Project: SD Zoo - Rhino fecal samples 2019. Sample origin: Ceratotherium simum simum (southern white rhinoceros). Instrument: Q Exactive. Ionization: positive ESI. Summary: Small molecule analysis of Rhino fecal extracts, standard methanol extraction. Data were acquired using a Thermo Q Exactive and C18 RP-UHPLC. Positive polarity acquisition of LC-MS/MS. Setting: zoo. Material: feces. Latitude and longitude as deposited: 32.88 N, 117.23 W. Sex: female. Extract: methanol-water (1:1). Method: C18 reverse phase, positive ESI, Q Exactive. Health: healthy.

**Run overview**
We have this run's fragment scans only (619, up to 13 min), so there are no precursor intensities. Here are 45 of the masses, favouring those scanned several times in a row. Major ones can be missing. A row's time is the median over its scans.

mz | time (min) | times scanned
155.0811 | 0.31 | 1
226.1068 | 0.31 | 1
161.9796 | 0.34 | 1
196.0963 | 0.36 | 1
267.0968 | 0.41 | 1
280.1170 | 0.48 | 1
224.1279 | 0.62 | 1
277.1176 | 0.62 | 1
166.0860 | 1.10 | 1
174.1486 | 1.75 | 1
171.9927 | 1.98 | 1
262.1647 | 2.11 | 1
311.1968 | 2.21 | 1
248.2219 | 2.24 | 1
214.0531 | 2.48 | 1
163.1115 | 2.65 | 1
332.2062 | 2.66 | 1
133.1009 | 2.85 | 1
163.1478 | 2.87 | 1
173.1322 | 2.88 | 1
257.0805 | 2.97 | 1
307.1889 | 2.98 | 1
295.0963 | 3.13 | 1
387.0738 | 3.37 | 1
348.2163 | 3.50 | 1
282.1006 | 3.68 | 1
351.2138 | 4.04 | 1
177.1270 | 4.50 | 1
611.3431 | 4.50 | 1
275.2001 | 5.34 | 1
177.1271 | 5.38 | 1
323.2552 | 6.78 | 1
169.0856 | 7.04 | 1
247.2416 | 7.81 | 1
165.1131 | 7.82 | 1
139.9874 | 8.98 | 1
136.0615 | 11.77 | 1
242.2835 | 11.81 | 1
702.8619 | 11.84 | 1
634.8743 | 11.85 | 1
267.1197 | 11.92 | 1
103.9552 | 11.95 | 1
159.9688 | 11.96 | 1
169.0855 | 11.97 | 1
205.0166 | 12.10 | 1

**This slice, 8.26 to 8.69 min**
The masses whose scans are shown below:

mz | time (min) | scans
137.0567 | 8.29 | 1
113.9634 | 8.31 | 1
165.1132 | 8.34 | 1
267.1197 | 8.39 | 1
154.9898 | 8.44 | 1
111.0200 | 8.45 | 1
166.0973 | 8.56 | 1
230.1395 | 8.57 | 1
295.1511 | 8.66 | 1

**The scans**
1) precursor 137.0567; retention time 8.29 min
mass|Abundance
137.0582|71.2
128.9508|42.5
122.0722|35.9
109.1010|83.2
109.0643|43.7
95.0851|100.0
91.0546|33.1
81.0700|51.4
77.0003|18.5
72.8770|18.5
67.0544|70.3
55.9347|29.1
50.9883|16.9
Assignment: Best ion formula, uncertain: C6H10NaO2+. May be an in-source fragment.

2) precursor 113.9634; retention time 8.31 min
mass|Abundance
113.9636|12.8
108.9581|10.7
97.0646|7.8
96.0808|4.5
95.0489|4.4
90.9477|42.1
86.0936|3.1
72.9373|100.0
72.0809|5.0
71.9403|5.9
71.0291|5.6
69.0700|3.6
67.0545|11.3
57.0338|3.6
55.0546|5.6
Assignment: Likely iron adduct ion: FeC2H4NO+.

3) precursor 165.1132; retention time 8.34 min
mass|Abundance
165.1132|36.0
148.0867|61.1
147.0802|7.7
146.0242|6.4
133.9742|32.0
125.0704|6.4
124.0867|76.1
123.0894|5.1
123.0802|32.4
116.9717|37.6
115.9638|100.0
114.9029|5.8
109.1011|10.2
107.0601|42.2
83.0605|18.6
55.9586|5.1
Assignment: Best ion formula, uncertain: C8H13N4+.

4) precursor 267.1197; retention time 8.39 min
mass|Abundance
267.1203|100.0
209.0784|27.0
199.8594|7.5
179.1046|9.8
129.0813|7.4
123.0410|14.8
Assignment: Best ion formula, uncertain: C12H20NaO5+.
Peak assignments: m/z 123.0410 C5H8NaO2+ | m/z 179.1046 C9H16NaO2+ (C3H4O3 lost) | m/z 209.0784 C9H14NaO4+ (C3H6O lost) | m/z 267.1203 C12H20NaO5+ precursor

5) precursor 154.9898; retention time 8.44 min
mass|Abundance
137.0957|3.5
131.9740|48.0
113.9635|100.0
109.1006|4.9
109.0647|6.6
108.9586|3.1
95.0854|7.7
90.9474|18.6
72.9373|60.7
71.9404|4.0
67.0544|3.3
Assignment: Likely inorganic or metal-containing ion.

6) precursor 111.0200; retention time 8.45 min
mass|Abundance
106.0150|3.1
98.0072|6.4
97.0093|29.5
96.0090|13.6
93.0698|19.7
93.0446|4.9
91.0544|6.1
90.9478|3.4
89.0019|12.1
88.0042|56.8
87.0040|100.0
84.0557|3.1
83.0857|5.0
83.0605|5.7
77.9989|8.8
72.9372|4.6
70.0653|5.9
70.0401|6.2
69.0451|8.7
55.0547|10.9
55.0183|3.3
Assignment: Unassigned.

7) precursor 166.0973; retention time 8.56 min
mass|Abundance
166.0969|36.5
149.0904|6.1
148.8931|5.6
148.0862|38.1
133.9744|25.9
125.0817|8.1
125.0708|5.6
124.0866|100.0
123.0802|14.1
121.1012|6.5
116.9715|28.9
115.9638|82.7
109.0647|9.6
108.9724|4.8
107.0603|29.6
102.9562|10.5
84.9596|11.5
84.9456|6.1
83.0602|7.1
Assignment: Likely formula C8H11N3O ([M+H]+, ion C8H12N3O+).

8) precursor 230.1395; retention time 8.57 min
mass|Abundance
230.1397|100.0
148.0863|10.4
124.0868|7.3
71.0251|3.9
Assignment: Best ion formula, uncertain: C12H16N5+.
Peak assignments: m/z 124.0868 C6H10N3+ | m/z 148.0863 C8H10N3+ (C4H6N2 lost) | m/z 230.1397 C12H16N5+ precursor

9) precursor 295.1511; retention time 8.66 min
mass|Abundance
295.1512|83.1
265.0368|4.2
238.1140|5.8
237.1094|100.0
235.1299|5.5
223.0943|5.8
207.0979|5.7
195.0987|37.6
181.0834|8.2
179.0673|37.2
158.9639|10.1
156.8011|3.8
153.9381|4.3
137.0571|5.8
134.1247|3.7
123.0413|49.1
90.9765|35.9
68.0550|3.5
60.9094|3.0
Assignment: Likely formula C14H24O5 ([M+Na]+, ion C14H24NaO5+).
Peak assignments: m/z 123.0413 C5H8NaO2+ | m/z 137.0571 C6H10NaO2+ | m/z 179.0673 C8H12NaO3+ | m/z 181.0834 C8H14NaO3+ | m/z 195.0987 C9H16NaO3+ | m/z 207.0979 C10H16NaO3+ (C4H8O2 lost) | m/z 223.0943 C10H16NaO4+ (C4H8O lost) | m/z 235.1299 C12H20NaO3+ (C2H4O2 lost) | m/z 237.1094 C11H18NaO4+ (C3H6O lost) | m/z 295.1512 C14H24NaO5+ precursor
Possible structures for C14H24O5 [M+Na]+ (probability): CC(CC1COC(C)(C)O1)C1OC(C)(C)OC1C=O 0.10 | CC=CC1OC(C)(C)OC1C(O)C1COC(C)(C)O1 0.05 | not listed 0.85

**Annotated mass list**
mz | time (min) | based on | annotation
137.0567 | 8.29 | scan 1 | tentatively C6H10NaO2+
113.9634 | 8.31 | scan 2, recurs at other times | probably an iron adduct ion (perhaps background, or a peak's tail)
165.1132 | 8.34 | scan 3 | tentatively C8H13N4+
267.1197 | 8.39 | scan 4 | tentatively C12H20NaO5+
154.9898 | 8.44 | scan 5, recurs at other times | probably an inorganic or metal-containing ion (perhaps background, or a peak's tail)
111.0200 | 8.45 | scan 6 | no label
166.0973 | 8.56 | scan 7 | probably C8H11N3O [M+H]+
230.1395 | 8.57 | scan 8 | tentatively C12H16N5+
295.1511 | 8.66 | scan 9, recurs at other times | probably C14H24O5 [M+Na]+ (perhaps background, or a peak's tail)